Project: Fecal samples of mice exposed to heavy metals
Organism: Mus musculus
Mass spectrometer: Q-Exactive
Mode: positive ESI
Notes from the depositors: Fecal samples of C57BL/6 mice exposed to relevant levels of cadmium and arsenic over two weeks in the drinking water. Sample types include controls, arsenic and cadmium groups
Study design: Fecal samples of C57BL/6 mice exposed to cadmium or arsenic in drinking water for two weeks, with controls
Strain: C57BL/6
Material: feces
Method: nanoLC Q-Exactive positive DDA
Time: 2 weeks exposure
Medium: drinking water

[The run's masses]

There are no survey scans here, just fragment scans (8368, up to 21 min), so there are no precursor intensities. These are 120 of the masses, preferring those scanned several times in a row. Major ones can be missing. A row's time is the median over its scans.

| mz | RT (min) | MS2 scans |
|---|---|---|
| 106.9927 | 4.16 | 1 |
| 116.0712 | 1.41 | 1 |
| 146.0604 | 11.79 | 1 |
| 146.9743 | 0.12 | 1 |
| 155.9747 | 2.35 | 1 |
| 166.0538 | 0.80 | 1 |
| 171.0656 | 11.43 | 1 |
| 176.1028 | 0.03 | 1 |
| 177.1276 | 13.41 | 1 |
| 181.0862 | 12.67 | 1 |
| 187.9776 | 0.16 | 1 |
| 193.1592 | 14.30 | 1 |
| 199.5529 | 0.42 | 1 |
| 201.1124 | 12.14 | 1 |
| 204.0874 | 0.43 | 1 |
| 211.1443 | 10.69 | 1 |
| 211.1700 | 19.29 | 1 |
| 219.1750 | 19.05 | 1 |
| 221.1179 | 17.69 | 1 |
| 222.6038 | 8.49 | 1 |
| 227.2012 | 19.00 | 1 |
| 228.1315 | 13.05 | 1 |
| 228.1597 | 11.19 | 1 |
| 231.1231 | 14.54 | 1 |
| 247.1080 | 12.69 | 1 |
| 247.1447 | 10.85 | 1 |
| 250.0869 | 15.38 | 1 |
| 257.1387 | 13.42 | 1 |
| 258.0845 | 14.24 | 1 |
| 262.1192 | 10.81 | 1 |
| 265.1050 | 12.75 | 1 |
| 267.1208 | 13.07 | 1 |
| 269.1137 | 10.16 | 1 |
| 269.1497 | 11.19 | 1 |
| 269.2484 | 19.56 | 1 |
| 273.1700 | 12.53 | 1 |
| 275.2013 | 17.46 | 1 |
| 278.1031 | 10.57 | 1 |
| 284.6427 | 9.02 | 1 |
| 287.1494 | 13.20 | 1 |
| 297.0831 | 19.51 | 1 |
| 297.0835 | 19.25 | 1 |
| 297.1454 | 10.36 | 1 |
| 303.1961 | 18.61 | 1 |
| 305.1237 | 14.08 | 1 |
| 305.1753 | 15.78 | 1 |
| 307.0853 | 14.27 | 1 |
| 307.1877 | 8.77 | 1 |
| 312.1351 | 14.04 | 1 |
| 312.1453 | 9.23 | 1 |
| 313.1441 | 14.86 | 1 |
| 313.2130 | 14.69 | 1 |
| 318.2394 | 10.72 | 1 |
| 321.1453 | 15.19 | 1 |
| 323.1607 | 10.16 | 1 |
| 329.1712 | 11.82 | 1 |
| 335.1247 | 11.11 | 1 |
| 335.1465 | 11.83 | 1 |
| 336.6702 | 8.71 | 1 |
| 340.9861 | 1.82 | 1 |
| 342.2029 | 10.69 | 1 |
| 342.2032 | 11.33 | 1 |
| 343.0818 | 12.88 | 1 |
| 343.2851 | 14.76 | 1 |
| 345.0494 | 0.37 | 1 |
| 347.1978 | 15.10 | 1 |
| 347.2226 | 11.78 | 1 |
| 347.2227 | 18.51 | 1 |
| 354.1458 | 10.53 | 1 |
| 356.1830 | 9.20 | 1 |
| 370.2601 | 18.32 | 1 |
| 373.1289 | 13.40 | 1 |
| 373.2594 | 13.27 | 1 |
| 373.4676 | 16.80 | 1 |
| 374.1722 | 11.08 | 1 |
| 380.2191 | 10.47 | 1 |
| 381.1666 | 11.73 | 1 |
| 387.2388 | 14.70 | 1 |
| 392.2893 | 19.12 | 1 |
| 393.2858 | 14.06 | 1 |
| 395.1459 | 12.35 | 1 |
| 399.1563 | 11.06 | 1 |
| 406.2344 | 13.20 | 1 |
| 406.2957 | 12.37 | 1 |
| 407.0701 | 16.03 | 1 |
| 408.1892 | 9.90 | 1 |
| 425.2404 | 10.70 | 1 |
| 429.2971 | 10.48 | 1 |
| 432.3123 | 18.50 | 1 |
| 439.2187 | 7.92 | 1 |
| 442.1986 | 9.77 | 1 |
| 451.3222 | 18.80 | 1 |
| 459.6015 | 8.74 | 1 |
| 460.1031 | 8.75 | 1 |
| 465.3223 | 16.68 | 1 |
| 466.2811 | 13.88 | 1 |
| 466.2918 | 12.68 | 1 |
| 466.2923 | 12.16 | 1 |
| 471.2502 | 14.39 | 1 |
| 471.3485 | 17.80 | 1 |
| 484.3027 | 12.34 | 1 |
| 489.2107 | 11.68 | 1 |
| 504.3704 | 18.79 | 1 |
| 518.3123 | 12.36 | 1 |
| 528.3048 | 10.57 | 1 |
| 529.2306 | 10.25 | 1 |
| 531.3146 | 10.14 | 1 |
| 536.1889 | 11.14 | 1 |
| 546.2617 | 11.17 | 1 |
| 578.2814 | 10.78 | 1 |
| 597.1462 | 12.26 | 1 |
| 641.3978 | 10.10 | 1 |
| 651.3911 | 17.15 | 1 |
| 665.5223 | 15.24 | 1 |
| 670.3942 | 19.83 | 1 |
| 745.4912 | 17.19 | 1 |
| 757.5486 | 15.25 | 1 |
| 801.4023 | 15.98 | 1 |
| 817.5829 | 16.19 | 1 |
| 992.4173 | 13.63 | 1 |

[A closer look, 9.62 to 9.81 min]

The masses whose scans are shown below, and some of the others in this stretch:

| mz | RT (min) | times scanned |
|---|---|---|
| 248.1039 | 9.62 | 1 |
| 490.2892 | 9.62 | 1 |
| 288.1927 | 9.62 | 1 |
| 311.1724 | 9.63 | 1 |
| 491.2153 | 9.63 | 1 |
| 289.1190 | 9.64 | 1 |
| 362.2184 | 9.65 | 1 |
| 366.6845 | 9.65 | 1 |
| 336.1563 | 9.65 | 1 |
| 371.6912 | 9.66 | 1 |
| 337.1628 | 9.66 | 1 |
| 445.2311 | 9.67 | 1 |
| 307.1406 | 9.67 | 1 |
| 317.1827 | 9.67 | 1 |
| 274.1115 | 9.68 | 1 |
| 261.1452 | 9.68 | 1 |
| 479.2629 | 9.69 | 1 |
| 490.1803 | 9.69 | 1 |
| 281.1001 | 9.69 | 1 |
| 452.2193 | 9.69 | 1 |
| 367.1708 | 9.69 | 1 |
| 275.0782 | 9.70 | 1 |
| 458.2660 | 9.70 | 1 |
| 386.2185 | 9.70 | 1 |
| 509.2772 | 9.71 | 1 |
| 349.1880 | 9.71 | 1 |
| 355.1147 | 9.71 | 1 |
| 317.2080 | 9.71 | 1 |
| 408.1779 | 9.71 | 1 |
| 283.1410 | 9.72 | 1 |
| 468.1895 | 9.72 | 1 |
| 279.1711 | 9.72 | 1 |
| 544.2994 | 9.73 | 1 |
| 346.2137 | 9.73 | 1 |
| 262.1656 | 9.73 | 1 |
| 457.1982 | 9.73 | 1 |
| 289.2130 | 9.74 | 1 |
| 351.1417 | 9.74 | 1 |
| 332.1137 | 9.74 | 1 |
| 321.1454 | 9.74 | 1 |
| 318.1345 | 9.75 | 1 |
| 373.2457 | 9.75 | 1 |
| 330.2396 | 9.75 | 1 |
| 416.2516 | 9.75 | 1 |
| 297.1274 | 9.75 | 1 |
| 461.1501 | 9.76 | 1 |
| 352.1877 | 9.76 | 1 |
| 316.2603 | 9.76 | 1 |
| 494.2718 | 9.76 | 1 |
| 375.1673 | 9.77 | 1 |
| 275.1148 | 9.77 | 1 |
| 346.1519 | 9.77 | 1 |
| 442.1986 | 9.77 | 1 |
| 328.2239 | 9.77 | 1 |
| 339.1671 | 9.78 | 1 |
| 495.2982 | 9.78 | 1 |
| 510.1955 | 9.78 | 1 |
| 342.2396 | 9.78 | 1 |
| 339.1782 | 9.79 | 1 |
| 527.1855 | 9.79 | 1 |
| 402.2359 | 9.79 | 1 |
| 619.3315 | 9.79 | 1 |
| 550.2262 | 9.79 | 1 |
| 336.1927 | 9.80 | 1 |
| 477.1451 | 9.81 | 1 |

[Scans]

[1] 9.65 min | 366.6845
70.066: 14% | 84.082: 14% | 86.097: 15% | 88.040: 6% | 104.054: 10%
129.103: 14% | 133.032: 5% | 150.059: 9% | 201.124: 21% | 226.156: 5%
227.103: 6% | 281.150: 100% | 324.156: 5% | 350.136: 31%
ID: Fragments with one fitting formula: 88.040 C3H6NO2+, 86.097 C5H12N+, 84.082 C5H10N+, 70.066 C4H8N+. Possible markers: 86.097 (leucine or isoleucine immonium).

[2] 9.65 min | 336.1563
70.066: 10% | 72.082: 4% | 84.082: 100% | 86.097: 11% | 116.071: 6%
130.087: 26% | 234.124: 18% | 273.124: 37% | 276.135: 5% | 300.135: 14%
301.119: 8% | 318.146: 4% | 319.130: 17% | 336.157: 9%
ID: Ion C16H22N3O5+, likely [M+H]+ of C16H21N3O5; structure open.
Peak formulas, by exact mass: m/z 70.066 C4H8N+ | m/z 72.082 C4H10N+ | m/z 84.082 C5H10N+ | m/z 86.097 C5H12N+ | m/z 116.071 C5H10NO2+ | m/z 130.087 C6H12NO2+ | m/z 234.124 C12H16N3O2+ | m/z 273.124 C15H17N2O3+ (loss of CH5NO2) | m/z 276.135 C14H18N3O3+ (loss of C2H4O2) | m/z 300.135 C16H18N3O3+ (loss of 2 H2O) | m/z 301.119 C16H17N2O4+ (loss of H2O + NH3) | m/z 319.130 C16H19N2O5+ (loss of NH3) | m/z 336.157 C16H22N3O5+ (precursor)
Candidates for C16H21N3O5 [M+H]+, with the chance of each: NCCCCC(NC(=O)C(=O)NC=Cc1ccc(O)cc1)C(=O)O (in silico) (5%) | NCCCCC(NC(=O)CC1(O)C(=O)Nc2ccccc21)C(=O)O (in silico) (3%) | NCCCCC(NC(=O)CC1C(=O)Nc2c(O)cccc21)C(=O)O (in silico) (3%) | other (89%)

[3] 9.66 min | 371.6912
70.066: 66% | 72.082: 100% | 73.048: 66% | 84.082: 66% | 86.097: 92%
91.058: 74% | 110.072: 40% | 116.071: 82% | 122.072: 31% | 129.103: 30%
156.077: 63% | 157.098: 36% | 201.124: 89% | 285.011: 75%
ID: Fragments with one fitting formula: 156.077 C6H10N3O2+, 129.103 C6H13N2O+, 122.072 C6H8N3+, 116.071 C5H10NO2+, 110.072 C5H8N3+, 86.097 C5H12N+, 84.082 C5H10N+, 72.082 C4H10N+, 70.066 C4H8N+. Possible markers: 110.072 (histidine immonium), 86.097 (leucine or isoleucine immonium), 84.082 (lysine or pipecolate immonium).

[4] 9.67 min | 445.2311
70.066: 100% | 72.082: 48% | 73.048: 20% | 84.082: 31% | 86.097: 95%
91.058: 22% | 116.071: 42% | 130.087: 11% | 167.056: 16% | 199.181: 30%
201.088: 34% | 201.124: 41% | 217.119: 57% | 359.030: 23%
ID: Ion C19H33N4O8+, likely [M+H]+ of C19H32N4O8; structure open. Likely class: Polypeptides.
Peak formulas, by exact mass: m/z 70.066 C4H8N+ | m/z 72.082 C4H10N+ | m/z 84.082 C5H10N+ | m/z 86.097 C5H12N+ | m/z 116.071 C5H10NO2+ | m/z 130.087 C6H12NO2+ | m/z 167.056 C5H11O6+ | m/z 199.181 C11H23N2O+ | m/z 201.088 C8H13N2O4+ | m/z 201.124 C9H17N2O3+ | m/z 217.119 C9H17N2O4+

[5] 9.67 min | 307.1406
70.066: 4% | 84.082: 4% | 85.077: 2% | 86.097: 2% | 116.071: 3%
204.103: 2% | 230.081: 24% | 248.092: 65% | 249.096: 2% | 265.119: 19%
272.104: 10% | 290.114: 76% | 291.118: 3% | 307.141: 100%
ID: Tentative composition C14H19N4O4+. Another ion of the same compound would help confirm this.
Peak formulas, by exact mass: m/z 70.066 C4H8N+ | m/z 84.082 C5H10N+ | m/z 265.119 C13H17N2O4+ (loss of CH2N2) | m/z 272.104 C14H14N3O3+ (loss of H2O + NH3) | m/z 290.114 C14H16N3O4+ (loss of NH3) | m/z 307.141 C14H19N4O4+ (precursor)

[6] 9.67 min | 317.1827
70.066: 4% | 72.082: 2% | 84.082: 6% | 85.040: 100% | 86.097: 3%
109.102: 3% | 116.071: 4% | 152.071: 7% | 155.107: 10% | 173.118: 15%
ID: Formula only (level 4): C13H24N4O5, [M+H]+.
Peak formulas, by exact mass: m/z 70.066 C4H8N+ | m/z 84.082 C5H10N+ | m/z 85.040 C3H5N2O+ | m/z 152.071 C8H10NO2+ | m/z 155.107 C9H15O2+ | m/z 173.118 C9H17O3+

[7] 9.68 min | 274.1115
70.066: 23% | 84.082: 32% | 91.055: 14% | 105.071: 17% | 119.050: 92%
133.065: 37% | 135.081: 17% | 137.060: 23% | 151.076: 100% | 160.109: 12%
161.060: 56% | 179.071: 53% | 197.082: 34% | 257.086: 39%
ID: Tentative composition C12H20NO4S+.
Peak formulas, by exact mass: m/z 70.066 C4H8N+ | m/z 84.082 C5H10N+ | m/z 91.055 C7H7+ | m/z 105.071 C8H9+ | m/z 119.050 C8H7O+ | m/z 133.065 C9H9O+ | m/z 135.081 C9H11O+ | m/z 137.060 C8H9O2+ | m/z 151.076 C9H11O2+ | m/z 161.060 C10H9O2+ | m/z 179.071 C10H11O3+ | m/z 197.082 C10H13O4+ (loss of C2H7NS) | m/z 257.086 C12H17O4S+ (loss of NH3)

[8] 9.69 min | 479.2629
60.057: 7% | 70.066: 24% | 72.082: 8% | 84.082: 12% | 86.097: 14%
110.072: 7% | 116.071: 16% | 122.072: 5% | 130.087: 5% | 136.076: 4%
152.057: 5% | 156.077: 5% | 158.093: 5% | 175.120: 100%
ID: Fragments with one fitting formula: 116.071 C5H10NO2+, 110.072 C5H8N3+, 86.097 C5H12N+, 84.082 C5H10N+, 72.082 C4H10N+, 70.066 C4H8N+. Possible markers: 70.066 (proline immonium). Ranked ion formulas (unconfirmed): C22H35N6O6+, score 0.09.

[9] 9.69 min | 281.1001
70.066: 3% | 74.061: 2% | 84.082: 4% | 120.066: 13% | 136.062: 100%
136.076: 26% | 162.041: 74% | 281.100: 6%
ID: Ion C10H13N6O4+, likely [M+H]+ of C10H12N6O4; structure open.
Peak formulas, by exact mass: m/z 120.066 C4H10NO3+ | m/z 162.041 C6H4N5O+ | m/z 281.100 C10H13N6O4+ (precursor)
Candidates for C10H12N6O4 [M+H]+, with the chance of each: 3-hydroxy-2-(7H-purin-6-ylcarbamoylamino)butanoic acid, CC(O)C(NC(=O)Nc1ncnc2nc[nH]c12)C(=O)O (47%) | other (53%)

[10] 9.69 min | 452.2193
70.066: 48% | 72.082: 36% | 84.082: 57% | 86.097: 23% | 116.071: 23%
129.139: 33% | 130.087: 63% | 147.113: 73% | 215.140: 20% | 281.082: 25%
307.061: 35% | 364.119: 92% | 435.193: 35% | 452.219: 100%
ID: Formula C25H29N3O5 ([M+H]+), rings plus double bonds: 13. No structure assigned.
Peak formulas, by exact mass: m/z 70.066 C4H8N+ | m/z 72.082 C4H10N+ | m/z 84.082 C5H10N+ | m/z 86.097 C5H12N+ | m/z 116.071 C5H10NO2+ | m/z 129.139 C7H17N2+ | m/z 130.087 C6H12NO2+ | m/z 147.113 C6H15N2O2+ | m/z 215.140 C10H19N2O3+ | m/z 281.082 C17H13O4+ | m/z 307.061 C18H11O5+ | m/z 364.119 C21H18NO5+ (loss of C4H12N2) | m/z 435.193 C25H27N2O5+ (loss of NH3) | m/z 452.219 C25H30N3O5+ (precursor)

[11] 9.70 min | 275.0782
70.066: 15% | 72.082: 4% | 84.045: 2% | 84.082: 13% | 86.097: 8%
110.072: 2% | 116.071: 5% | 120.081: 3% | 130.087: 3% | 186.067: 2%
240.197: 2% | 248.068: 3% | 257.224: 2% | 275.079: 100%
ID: Neutral losses: HCN to 248.068. Fragments with one fitting formula: 130.087 C6H12NO2+, 120.081 C8H10N+, 116.071 C5H10NO2+, 110.072 C5H8N3+, 86.097 C5H12N+, 84.082 C5H10N+, 84.045 C4H6NO+, 72.082 C4H10N+, 70.066 C4H8N+. Possible markers: 120.081 (phenylalanine immonium), 86.097 (leucine or isoleucine immonium), 84.082 (lysine or pipecolate immonium).

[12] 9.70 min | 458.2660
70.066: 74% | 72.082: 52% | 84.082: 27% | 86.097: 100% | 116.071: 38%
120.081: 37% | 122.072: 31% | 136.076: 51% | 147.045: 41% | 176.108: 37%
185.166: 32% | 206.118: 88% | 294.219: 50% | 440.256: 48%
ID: Tentative composition C25H36N3O5+.
Peak formulas, by exact mass: m/z 70.066 C4H8N+ | m/z 72.082 C4H10N+ | m/z 84.082 C5H10N+ | m/z 86.097 C5H12N+ | m/z 116.071 C5H10NO2+ | m/z 120.081 C8H10N+ | m/z 122.072 C6H8N3+ | m/z 136.076 C8H10NO+ | m/z 147.045 C9H7O2+ | m/z 176.108 C11H14NO+ | m/z 185.166 C10H21N2O+ | m/z 206.118 C12H16NO2+ | m/z 294.219 C16H28N3O2+ | m/z 440.256 C25H34N3O4+ (loss of H2O)

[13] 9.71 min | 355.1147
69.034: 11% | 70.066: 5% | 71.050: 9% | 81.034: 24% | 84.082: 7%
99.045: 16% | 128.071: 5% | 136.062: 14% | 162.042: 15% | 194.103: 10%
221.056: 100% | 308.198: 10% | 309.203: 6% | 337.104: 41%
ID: Ion C15H19N2O8+, likely [M+H]+ of C15H18N2O8; structure open.
Peak formulas, by exact mass: m/z 69.034 C4H5O+ | m/z 70.066 C4H8N+ | m/z 71.050 C4H7O+ | m/z 81.034 C5H5O+ | m/z 84.082 C5H10N+ | m/z 99.045 C5H7O2+ | m/z 128.071 C6H10NO2+ | m/z 162.042 C5H8NO5+ | m/z 221.056 C10H9N2O4+ | m/z 337.104 C15H17N2O7+ (loss of H2O)

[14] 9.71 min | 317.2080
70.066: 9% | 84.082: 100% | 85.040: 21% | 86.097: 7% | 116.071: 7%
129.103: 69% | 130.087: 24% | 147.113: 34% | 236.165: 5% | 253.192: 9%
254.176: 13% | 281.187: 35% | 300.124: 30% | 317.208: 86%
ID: Ion C15H29N2O5+, likely [M+H]+ of C15H28N2O5; structure open. Likely class: Carboxylic acids and derivatives.
Peak formulas, by exact mass: m/z 70.066 C4H8N+ | m/z 84.082 C5H10N+ | m/z 85.040 C3H5N2O+ | m/z 86.097 C5H12N+ | m/z 116.071 C5H10NO2+ | m/z 129.103 C6H13N2O+ | m/z 130.087 C6H12NO2+ | m/z 147.113 C6H15N2O2+ | m/z 236.165 C14H22NO2+ | m/z 253.192 C14H25N2O2+ (loss of CH2O2 + H2O) | m/z 254.176 C14H24NO3+ (loss of CH5NO2) | m/z 281.187 C15H25N2O3+ (loss of 2 H2O) | m/z 317.208 C15H29N2O5+ (precursor)
Candidates for C15H28N2O5 [M+H]+, with the chance of each: 9-[[(1S)-5-amino-1-carboxypentyl]amino]-9-oxononanoic acid, NCCCCC(NC(=O)CCCCCCCC(=O)O)C(=O)O (in silico) (13%) | 9-[[(5S)-5-amino-5-carboxypentyl]amino]-9-oxononanoic acid, NC(CCCCNC(=O)CCCCCCCC(=O)O)C(=O)O (8%) | other (79%)

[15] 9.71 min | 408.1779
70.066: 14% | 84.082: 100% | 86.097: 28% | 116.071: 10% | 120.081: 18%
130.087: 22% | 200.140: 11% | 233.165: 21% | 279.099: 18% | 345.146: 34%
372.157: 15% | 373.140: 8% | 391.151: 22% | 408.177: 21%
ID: Ion C19H26N3O7+, likely [M+H]+ of C19H25N3O7; structure open.
Peak formulas, by exact mass: m/z 70.066 C4H8N+ | m/z 84.082 C5H10N+ | m/z 86.097 C5H12N+ | m/z 116.071 C5H10NO2+ | m/z 120.081 C8H10N+ | m/z 130.087 C6H12NO2+ | m/z 200.140 C9H18N3O2+ | m/z 233.165 C14H21N2O+ | m/z 279.099 C13H15N2O5+ | m/z 345.146 C18H21N2O5+ (loss of CH5NO2) | m/z 372.157 C19H22N3O5+ (loss of 2 H2O) | m/z 373.140 C19H21N2O6+ (loss of H2O + NH3) | m/z 391.151 C19H23N2O7+ (loss of NH3) | m/z 408.177 C19H26N3O7+ (precursor)

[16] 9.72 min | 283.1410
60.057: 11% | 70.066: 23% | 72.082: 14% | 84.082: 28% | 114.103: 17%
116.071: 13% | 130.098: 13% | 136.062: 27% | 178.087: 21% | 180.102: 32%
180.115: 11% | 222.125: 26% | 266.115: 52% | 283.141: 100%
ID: Tentative composition C12H19N4O4+. Likely class: Carboxylic acids and derivatives.
Peak formulas, by exact mass: m/z 70.066 C4H8N+ | m/z 72.082 C4H10N+ | m/z 84.082 C5H10N+ | m/z 114.103 C5H12N3+ | m/z 116.071 C5H10NO2+ | m/z 130.098 C5H12N3O+ | m/z 178.087 C10H12NO2+ | m/z 180.102 C10H14NO2+ | m/z 180.115 C9H14N3O+ | m/z 222.125 C11H16N3O2+ (loss of CH3NO2) | m/z 266.115 C12H16N3O4+ (loss of NH3) | m/z 283.141 C12H19N4O4+ (precursor)

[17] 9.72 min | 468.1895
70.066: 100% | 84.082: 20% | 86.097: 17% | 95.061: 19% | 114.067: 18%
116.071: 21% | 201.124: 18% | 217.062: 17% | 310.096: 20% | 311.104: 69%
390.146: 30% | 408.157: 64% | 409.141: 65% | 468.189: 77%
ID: Ion C23H26N5O6+, likely [M+H]+ of C23H25N5O6; structure open.
Peak formulas, by exact mass: m/z 70.066 C4H8N+ | m/z 84.082 C5H10N+ | m/z 86.097 C5H12N+ | m/z 95.061 C5H7N2+ | m/z 114.067 C4H8N3O+ | m/z 116.071 C5H10NO2+ | m/z 201.124 C9H17N2O3+ | m/z 217.062 C11H9N2O3+ | m/z 310.096 C15H12N5O3+ | m/z 311.104 C17H15N2O4+ | m/z 390.146 C22H20N3O4+ (loss of CH6N2O2) | m/z 408.157 C22H22N3O5+ (loss of CH4N2O) | m/z 409.141 C22H21N2O6+ (loss of CH5N3) | m/z 468.189 C23H26N5O6+ (precursor)

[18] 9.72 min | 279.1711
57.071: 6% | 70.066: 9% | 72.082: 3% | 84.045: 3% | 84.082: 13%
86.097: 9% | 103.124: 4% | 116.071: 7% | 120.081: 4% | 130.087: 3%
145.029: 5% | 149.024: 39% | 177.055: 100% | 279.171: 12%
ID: Ion C15H23N2O3+, likely [M+H]+ of C15H22N2O3; structure open.
Peak formulas, by exact mass: m/z 57.071 C4H9+ | m/z 70.066 C4H8N+ | m/z 84.082 C5H10N+ | m/z 86.097 C5H12N+ | m/z 116.071 C5H10NO2+ | m/z 145.029 C9H5O2+ | m/z 149.024 C8H5O3+ | m/z 177.055 C10H9O3+ | m/z 279.171 C15H23N2O3+ (precursor)
Candidates for C15H22N2O3 [M+H]+, with the chance of each: Feruloylcadaverine, COc1cc(C=CC(=O)NCCCCCN)ccc1O (22%) | other (78%)

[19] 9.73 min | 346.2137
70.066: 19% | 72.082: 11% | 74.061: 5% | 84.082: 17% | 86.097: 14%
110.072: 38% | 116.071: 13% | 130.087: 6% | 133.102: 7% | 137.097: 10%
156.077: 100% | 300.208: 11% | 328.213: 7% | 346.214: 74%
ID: Ion C19H28N3O3+, likely [M+H]+ of C19H27N3O3; structure open. Likely class: Carboxylic acids and derivatives.
Peak formulas, by exact mass: m/z 70.066 C4H8N+ | m/z 72.082 C4H10N+ | m/z 74.061 C3H8NO+ | m/z 84.082 C5H10N+ | m/z 86.097 C5H12N+ | m/z 110.072 C5H8N3+ | m/z 116.071 C5H10NO2+ | m/z 130.087 C6H12NO2+ | m/z 133.102 C10H13+ | m/z 137.097 C9H13O+ | m/z 156.077 C6H10N3O2+ | m/z 300.208 C18H26N3O+ (loss of CH2O2) | m/z 346.214 C19H28N3O3+ (precursor)

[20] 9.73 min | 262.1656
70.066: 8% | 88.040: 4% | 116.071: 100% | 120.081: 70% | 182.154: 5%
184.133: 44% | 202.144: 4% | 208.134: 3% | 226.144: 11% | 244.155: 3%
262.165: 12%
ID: Ion C12H24NO5+, likely [M+H]+ of C12H23NO5; structure open.
Peak formulas, by exact mass: m/z 70.066 C4H8N+ | m/z 116.071 C5H10NO2+ | m/z 120.081 C8H10N+ | m/z 182.154 C11H20NO+ (loss of CH4O4) | m/z 184.133 C10H18NO2+ (loss of C2H6O3) | m/z 202.144 C10H20NO3+ (loss of C2H4O2) | m/z 226.144 C12H20NO3+ (loss of 2 H2O) | m/z 262.165 C12H24NO5+ (precursor)

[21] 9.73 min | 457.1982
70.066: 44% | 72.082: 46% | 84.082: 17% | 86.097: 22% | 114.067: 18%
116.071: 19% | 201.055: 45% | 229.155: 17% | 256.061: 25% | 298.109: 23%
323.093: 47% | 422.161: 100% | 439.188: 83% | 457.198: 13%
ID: Ion C24H29N2O7+, likely [M+H]+ of C24H28N2O7; structure open.
Peak formulas, by exact mass: m/z 70.066 C4H8N+ | m/z 72.082 C4H10N+ | m/z 84.082 C5H10N+ | m/z 86.097 C5H12N+ | m/z 116.071 C5H10NO2+ | m/z 201.055 C12H9O3+ | m/z 229.155 C11H21N2O3+ | m/z 256.061 C14H10NO4+ | m/z 298.109 C17H16NO4+ | m/z 323.093 C19H15O5+ | m/z 422.161 C24H24NO6+ (loss of H2O + NH3) | m/z 439.188 C24H27N2O6+ (loss of H2O) | m/z 457.198 C24H29N2O7+ (precursor)
Candidates for C24H28N2O7 [M+H]+, with the chance of each: COc1cc(C2c3cc(O)c(OC)cc3C=C(C(=O)O)C2C(=O)NCCCCN)ccc1O (in silico) (11%) | other (89%)

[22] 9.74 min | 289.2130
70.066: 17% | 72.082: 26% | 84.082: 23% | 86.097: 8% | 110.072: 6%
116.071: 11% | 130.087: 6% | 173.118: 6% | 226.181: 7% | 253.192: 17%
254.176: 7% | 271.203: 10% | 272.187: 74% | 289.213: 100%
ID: Composition C14H29N2O4+; not identified further.
Peak formulas, by exact mass: m/z 70.066 C4H8N+ | m/z 72.082 C4H10N+ | m/z 84.082 C5H10N+ | m/z 86.097 C5H12N+ | m/z 116.071 C5H10NO2+ | m/z 130.087 C6H12NO2+ | m/z 173.118 C9H17O3+ | m/z 226.181 C13H24NO2+ (loss of CH5NO2) | m/z 253.192 C14H25N2O2+ (loss of 2 H2O) | m/z 254.176 C14H24NO3+ (loss of H2O + NH3) | m/z 271.203 C14H27N2O3+ (loss of H2O) | m/z 272.187 C14H26NO4+ (loss of NH3) | m/z 289.213 C14H29N2O4+ (precursor)

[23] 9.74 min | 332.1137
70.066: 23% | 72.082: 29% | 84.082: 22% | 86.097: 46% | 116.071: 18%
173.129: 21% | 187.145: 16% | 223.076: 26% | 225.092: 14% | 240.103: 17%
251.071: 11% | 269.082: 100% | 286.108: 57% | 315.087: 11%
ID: Ion C17H18NO6+, likely [M+H]+ of C17H17NO6; structure open.
Peak formulas, by exact mass: m/z 70.066 C4H8N+ | m/z 72.082 C4H10N+ | m/z 84.082 C5H10N+ | m/z 86.097 C5H12N+ | m/z 116.071 C5H10NO2+ | m/z 223.076 C15H11O2+ | m/z 225.092 C15H13O2+ | m/z 240.103 C15H14NO2+ (loss of C2H4O4) | m/z 251.071 C16H11O3+ | m/z 269.082 C16H13O4+ (loss of CH5NO2) | m/z 286.108 C16H16NO4+ (loss of CH2O2) | m/z 315.087 C17H15O6+ (loss of NH3)
Candidates for C17H17NO6 [M+H]+, with the chance of each: NC(Cc1ccc(O)c(-c2cc(CC(=O)O)ccc2O)c1)C(=O)O (in silico) (15%) | other (85%)

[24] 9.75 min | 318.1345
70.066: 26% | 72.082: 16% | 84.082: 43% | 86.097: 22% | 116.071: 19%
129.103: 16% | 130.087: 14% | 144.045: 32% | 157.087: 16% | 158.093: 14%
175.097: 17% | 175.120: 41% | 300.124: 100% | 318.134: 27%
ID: Tentative composition C17H20NO5+. Another ion of the same compound would help confirm this.
Peak formulas, by exact mass: m/z 70.066 C4H8N+ | m/z 72.082 C4H10N+ | m/z 84.082 C5H10N+ | m/z 86.097 C5H12N+ | m/z 116.071 C5H10NO2+ | m/z 130.087 C6H12NO2+ | m/z 144.045 C9H6NO+ | m/z 157.087 C8H13O3+ | m/z 175.097 C8H15O4+ | m/z 300.124 C17H18NO4+ (loss of H2O) | m/z 318.134 C17H20NO5+ (precursor)

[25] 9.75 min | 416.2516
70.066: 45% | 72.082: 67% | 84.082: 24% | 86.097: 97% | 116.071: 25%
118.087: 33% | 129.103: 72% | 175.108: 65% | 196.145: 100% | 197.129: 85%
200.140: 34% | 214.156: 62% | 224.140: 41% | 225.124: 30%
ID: Ion C18H34N5O6+, likely [M+H]+ of C18H33N5O6; structure open. Likely class: Polypeptides.
Peak formulas, by exact mass: m/z 70.066 C4H8N+ | m/z 72.082 C4H10N+ | m/z 84.082 C5H10N+ | m/z 86.097 C5H12N+ | m/z 116.071 C5H10NO2+ | m/z 118.087 C5H12NO2+ | m/z 129.103 C6H13N2O+ | m/z 175.108 C7H15N2O3+ | m/z 196.145 C10H18N3O+ | m/z 197.129 C10H17N2O2+ | m/z 200.140 C9H18N3O2+ | m/z 214.156 C10H20N3O2+ | m/z 224.140 C11H18N3O2+ | m/z 225.124 C11H17N2O3+

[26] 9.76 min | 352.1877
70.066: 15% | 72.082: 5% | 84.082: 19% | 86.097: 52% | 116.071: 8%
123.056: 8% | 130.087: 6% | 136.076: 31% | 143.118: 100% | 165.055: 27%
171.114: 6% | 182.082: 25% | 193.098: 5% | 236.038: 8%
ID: Ion C17H26N3O5+, likely [M+H]+ of C17H25N3O5; structure open.
Peak formulas, by exact mass: m/z 70.066 C4H8N+ | m/z 72.082 C4H10N+ | m/z 84.082 C5H10N+ | m/z 86.097 C5H12N+ | m/z 116.071 C5H10NO2+ | m/z 123.056 C6H7N2O+ | m/z 130.087 C6H12NO2+ | m/z 136.076 C8H10NO+ | m/z 143.118 C7H15N2O+ | m/z 165.055 C9H9O3+ | m/z 171.114 C8H15N2O2+ | m/z 182.082 C9H12NO3+ | m/z 193.098 C10H13N2O2+
Candidates for C17H25N3O5 [M+H]+, with the chance of each: Gly-Leu-Tyr, CC(C)CC(NC(=O)CN)C(=O)NC(Cc1ccc(O)cc1)C(=O)O (20%) | Gly-Ile-Tyr, CCC(C)C(NC(=O)CN)C(=O)NC(Cc1ccc(O)cc1)C(=O)O (12%) | other (68%)

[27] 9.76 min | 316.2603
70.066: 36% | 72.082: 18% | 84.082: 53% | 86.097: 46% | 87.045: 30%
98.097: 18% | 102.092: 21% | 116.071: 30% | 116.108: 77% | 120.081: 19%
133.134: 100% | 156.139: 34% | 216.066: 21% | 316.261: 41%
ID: Ranked ion formulas (unconfirmed): C16H34N3O3+, score 0.89. If right, neutral C16H33N3O3, [M+H]+. Assuming C16H34N3O3+: assigned ions: 156.139 C9H18NO+, 133.134 C6H17N2O+, 120.081 C8H10N+, 116.108 C6H14NO+, 116.071 C5H10NO2+, 102.092 C5H12NO+, 98.097 C6H12N+, 87.045 C4H7O2+, 86.097 C5H12N+, 84.082 C5H10N+, 72.082 C4H10N+, 70.066 C4H8N+.

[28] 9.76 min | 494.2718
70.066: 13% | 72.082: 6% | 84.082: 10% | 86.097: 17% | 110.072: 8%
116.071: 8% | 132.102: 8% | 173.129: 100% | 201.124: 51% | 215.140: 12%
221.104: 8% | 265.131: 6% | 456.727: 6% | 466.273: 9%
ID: Tentative composition C21H40N3O10+.
Peak formulas, by exact mass: m/z 70.066 C4H8N+ | m/z 72.082 C4H10N+ | m/z 84.082 C5H10N+ | m/z 86.097 C5H12N+ | m/z 110.072 C5H8N3+ | m/z 116.071 C5H10NO2+ | m/z 132.102 C6H14NO2+ | m/z 173.129 C8H17N2O2+ | m/z 201.124 C9H17N2O3+ | m/z 215.140 C10H19N2O3+ | m/z 221.104 C9H17O6+

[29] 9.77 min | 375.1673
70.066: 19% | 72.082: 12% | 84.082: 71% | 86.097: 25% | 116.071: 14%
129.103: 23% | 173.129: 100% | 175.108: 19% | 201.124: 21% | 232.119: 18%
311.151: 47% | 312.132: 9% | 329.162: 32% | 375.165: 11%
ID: Tentative composition C18H23N4O5+.
Peak formulas, by exact mass: m/z 70.066 C4H8N+ | m/z 72.082 C4H10N+ | m/z 84.082 C5H10N+ | m/z 86.097 C5H12N+ | m/z 116.071 C5H10NO2+ | m/z 129.103 C6H13N2O+ | m/z 173.129 C8H17N2O2+ | m/z 175.108 C7H15N2O3+ | m/z 201.124 C9H17N2O3+ | m/z 232.119 C10H18NO5+ | m/z 311.151 C17H19N4O2+ (loss of CH2O2 + H2O) | m/z 329.162 C17H21N4O3+ (loss of CH2O2) | m/z 375.165 C18H23N4O5+ (precursor)

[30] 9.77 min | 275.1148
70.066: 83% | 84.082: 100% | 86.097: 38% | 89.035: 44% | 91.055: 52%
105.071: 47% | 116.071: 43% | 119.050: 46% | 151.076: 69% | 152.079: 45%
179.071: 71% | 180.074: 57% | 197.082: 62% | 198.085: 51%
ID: Tentative composition C13H15N4O3+.
Peak formulas, by exact mass: m/z 70.066 C4H8N+ | m/z 84.082 C5H10N+ | m/z 89.035 C2H5N2O2+ | m/z 91.055 C7H7+ | m/z 105.071 C8H9+ | m/z 116.071 C5H10NO2+ | m/z 119.050 C8H7O+ | m/z 151.076 C9H11O2+ | m/z 179.071 C10H11O3+ (loss of C3H4N4)

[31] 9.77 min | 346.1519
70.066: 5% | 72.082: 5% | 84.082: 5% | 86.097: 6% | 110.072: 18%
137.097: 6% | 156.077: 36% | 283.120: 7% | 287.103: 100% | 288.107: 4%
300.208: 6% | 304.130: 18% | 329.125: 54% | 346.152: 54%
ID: Tentative composition C16H20N5O4+.
Peak formulas, by exact mass: m/z 70.066 C4H8N+ | m/z 72.082 C4H10N+ | m/z 84.082 C5H10N+ | m/z 86.097 C5H12N+ | m/z 110.072 C5H8N3+ | m/z 137.097 C9H13O+ | m/z 156.077 C6H10N3O2+ | m/z 283.120 C15H15N4O2+ (loss of CH5NO2) | m/z 304.130 C15H18N3O4+ (loss of CH2N2) | m/z 329.125 C16H17N4O4+ (loss of NH3) | m/z 346.152 C16H20N5O4+ (precursor)

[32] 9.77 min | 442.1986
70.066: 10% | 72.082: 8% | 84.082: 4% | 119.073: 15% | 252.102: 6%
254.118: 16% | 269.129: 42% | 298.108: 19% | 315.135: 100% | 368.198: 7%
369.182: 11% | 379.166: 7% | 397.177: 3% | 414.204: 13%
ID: Ion C23H28N3O6+, likely [M+H]+ of C23H27N3O6; structure open.
Peak formulas, by exact mass: m/z 70.066 C4H8N+ | m/z 72.082 C4H10N+ | m/z 119.073 C8H9N+• | m/z 252.102 C16H14NO2+ | m/z 254.118 C16H16NO2+ | m/z 269.129 C16H17N2O2+ | m/z 298.108 C17H16NO4+ | m/z 315.135 C17H19N2O4+ | m/z 368.198 C21H26N3O3+ (loss of C2H2O3) | m/z 369.182 C21H25N2O4+ (loss of C2H3NO2) | m/z 379.166 C22H23N2O4+ (loss of CH5NO2) | m/z 414.204 C22H28N3O5+ (loss of CO)
Candidates for C23H27N3O6 [M+H]+, with the chance of each: CC(C)C1NC(=O)C(N)Cc2ccc(O)c(c2)Oc2ccc(cc2)CC(C(=O)O)NC1=O (in silico) (17%) | other (83%)

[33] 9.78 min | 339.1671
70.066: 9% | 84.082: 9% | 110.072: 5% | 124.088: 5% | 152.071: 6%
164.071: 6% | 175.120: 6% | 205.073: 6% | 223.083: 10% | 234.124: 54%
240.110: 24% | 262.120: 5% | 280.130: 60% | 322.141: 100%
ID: Composition C15H23N4O5+; not identified further.
Peak formulas, by exact mass: m/z 70.066 C4H8N+ | m/z 84.082 C5H10N+ | m/z 110.072 C5H8N3+ | m/z 124.088 C6H10N3+ | m/z 152.071 C8H10NO2+ | m/z 164.071 C9H10NO2+ | m/z 175.120 C6H15N4O2+ | m/z 205.073 C9H9N4O2+ | m/z 223.083 C9H11N4O3+ | m/z 234.124 C12H16N3O2+ | m/z 262.120 C13H16N3O3+ (loss of C2H7NO2) | m/z 280.130 C13H18N3O4+ (loss of C2H5NO) | m/z 322.141 C15H20N3O5+ (loss of NH3)

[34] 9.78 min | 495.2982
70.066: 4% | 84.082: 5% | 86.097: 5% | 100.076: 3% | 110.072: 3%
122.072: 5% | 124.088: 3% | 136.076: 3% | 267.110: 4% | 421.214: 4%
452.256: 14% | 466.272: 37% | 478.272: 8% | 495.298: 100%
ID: Ion C28H39N4O4+, likely [M+H]+ of C28H38N4O4; structure open.
Peak formulas, by exact mass: m/z 70.066 C4H8N+ | m/z 84.082 C5H10N+ | m/z 86.097 C5H12N+ | m/z 100.076 C5H10NO+ | m/z 110.072 C5H8N3+ | m/z 122.072 C6H8N3+ | m/z 124.088 C6H10N3+ | m/z 136.076 C8H10NO+ | m/z 267.110 C11H15N4O4+ | m/z 421.214 C25H29N2O4+ (loss of C3H10N2) | m/z 452.256 C26H34N3O4+ (loss of C2H5N) | m/z 466.272 C27H36N3O4+ (loss of CH3N) | m/z 478.272 C28H36N3O4+ (loss of NH3) | m/z 495.298 C28H39N4O4+ (precursor)
Candidates for C28H38N4O4 [M+H]+, with the chance of each: O=C1CC2NCCCNCCCCN(CCCN1)C(=O)CCc1ccc(O)c(c1)Oc1ccc2cc1 (in silico) (11%) | O=C1CC(c2ccc(O)cc2)NCCCNCCCCN(C(=O)C=Cc2ccc(O)cc2)CCCN1 (4%) | O=C1CC2NCCCNCCCCN(CCCN1)C(=O)C(Cc1ccc(O)cc1)c1cc2ccc1O (in silico) (3%) | other (82%)

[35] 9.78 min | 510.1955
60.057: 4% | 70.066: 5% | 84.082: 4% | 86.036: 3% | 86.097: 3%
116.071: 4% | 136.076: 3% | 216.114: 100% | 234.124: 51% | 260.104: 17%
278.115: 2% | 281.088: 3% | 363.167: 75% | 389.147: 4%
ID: Fragments with one fitting formula: 70.066 C4H8N+. Ranked ion formulas (unconfirmed): C19H32N3O13+, score 0.16.

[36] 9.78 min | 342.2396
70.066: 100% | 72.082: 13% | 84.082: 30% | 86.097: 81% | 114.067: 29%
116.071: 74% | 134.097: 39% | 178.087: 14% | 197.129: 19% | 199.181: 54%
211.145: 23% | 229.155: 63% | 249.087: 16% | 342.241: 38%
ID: Ion C17H32N3O4+, likely [M+H]+ of C17H31N3O4; structure open. Likely class: Carboxylic acids and derivatives.
Peak formulas, by exact mass: m/z 70.066 C4H8N+ | m/z 72.082 C4H10N+ | m/z 84.082 C5H10N+ | m/z 86.097 C5H12N+ | m/z 114.067 C4H8N3O+ | m/z 116.071 C5H10NO2+ | m/z 134.097 C9H12N+ | m/z 178.087 C10H12NO2+ | m/z 197.129 C10H17N2O2+ | m/z 199.181 C11H23N2O+ | m/z 211.145 C11H19N2O2+ | m/z 229.155 C11H21N2O3+ | m/z 342.241 C17H32N3O4+ (precursor)
Candidates for C17H31N3O4 [M+H]+, with the chance of each: diprotin A, CCC(C)C(N)C(=O)N1CCCC1C(=O)NC(C(=O)O)C(C)CC (13%) | Ile-Leu-Pro, CCC(C)C(N)C(=O)NC(CC(C)C)C(=O)N1CCCC1C(=O)O (5%) | Ile-Ile-Pro, CCC(C)C(N)C(=O)NC(C(=O)N1CCCC1C(=O)O)C(C)CC (4%) | other (78%)

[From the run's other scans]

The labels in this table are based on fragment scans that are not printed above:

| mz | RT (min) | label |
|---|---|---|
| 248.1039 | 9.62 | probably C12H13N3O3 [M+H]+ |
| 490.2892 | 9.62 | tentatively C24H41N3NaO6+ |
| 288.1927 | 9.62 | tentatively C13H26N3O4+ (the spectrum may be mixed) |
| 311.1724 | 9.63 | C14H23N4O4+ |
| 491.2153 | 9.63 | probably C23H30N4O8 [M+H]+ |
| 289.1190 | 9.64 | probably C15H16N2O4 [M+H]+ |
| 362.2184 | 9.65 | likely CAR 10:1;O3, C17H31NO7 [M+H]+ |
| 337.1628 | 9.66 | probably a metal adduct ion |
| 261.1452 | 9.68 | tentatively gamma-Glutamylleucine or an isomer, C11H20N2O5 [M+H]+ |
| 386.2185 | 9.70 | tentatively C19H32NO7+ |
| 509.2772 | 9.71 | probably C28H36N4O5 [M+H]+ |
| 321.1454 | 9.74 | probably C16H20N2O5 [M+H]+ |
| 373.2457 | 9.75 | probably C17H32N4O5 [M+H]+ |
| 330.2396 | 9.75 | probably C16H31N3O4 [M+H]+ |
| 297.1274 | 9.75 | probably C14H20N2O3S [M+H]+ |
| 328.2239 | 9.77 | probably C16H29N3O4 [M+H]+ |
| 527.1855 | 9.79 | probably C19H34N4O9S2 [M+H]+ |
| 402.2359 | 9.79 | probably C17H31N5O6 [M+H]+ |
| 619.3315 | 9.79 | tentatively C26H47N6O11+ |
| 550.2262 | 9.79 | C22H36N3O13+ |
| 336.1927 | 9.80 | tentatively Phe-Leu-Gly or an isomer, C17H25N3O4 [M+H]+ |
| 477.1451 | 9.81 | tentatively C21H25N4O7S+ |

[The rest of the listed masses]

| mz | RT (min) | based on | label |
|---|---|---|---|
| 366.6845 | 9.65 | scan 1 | no label |
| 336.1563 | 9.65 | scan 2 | probably C16H21N3O5 [M+H]+ |
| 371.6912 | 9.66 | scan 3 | no label |
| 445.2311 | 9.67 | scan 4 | probably C19H32N4O8 [M+H]+ |
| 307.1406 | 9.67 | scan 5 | tentatively C14H19N4O4+ |
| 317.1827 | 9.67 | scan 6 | probably C13H24N4O5 [M+H]+ |
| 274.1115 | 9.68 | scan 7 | tentatively C12H20NO4S+ |
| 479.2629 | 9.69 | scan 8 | no label |
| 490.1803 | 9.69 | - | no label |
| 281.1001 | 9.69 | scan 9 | probably C10H12N6O4 [M+H]+ |
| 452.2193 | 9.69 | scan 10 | probably C25H29N3O5 [M+H]+ |
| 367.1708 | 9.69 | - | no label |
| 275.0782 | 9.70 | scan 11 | no label |
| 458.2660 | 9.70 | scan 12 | tentatively C25H36N3O5+ |
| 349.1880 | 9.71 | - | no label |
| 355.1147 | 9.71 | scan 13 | probably C15H18N2O8 [M+H]+ |
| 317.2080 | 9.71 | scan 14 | probably C15H28N2O5 [M+H]+ |
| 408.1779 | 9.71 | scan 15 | probably C19H25N3O7 [M+H]+ |
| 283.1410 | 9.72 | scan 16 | tentatively C12H19N4O4+ |
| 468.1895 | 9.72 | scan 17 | probably C23H25N5O6 [M+H]+ |
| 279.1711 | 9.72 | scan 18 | probably C15H22N2O3 [M+H]+ |
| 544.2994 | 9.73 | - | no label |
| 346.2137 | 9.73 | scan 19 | probably C19H27N3O3 [M+H]+ |
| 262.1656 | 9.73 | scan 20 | probably C12H23NO5 [M+H]+ |
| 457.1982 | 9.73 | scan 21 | probably C24H28N2O7 [M+H]+ |
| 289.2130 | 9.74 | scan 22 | C14H29N2O4+ |
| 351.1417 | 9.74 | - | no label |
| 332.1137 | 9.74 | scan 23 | probably C17H17NO6 [M+H]+ |
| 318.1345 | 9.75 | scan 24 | tentatively C17H20NO5+ |
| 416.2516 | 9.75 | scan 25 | probably C18H33N5O6 [M+H]+ |
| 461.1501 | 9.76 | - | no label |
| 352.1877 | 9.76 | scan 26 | probably C17H25N3O5 [M+H]+ |
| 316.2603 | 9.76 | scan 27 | no label |
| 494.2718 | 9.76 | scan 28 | tentatively C21H40N3O10+ |
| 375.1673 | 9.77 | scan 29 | tentatively C18H23N4O5+ |
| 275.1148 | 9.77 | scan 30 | tentatively C13H15N4O3+ |
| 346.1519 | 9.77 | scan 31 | tentatively C16H20N5O4+ |
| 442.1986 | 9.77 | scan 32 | probably C23H27N3O6 [M+H]+ |
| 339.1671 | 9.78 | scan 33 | C15H23N4O5+ |
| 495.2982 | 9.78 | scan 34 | probably C28H38N4O4 [M+H]+ |
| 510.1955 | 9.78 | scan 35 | no label |
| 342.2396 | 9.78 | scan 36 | probably C17H31N3O4 [M+H]+ |
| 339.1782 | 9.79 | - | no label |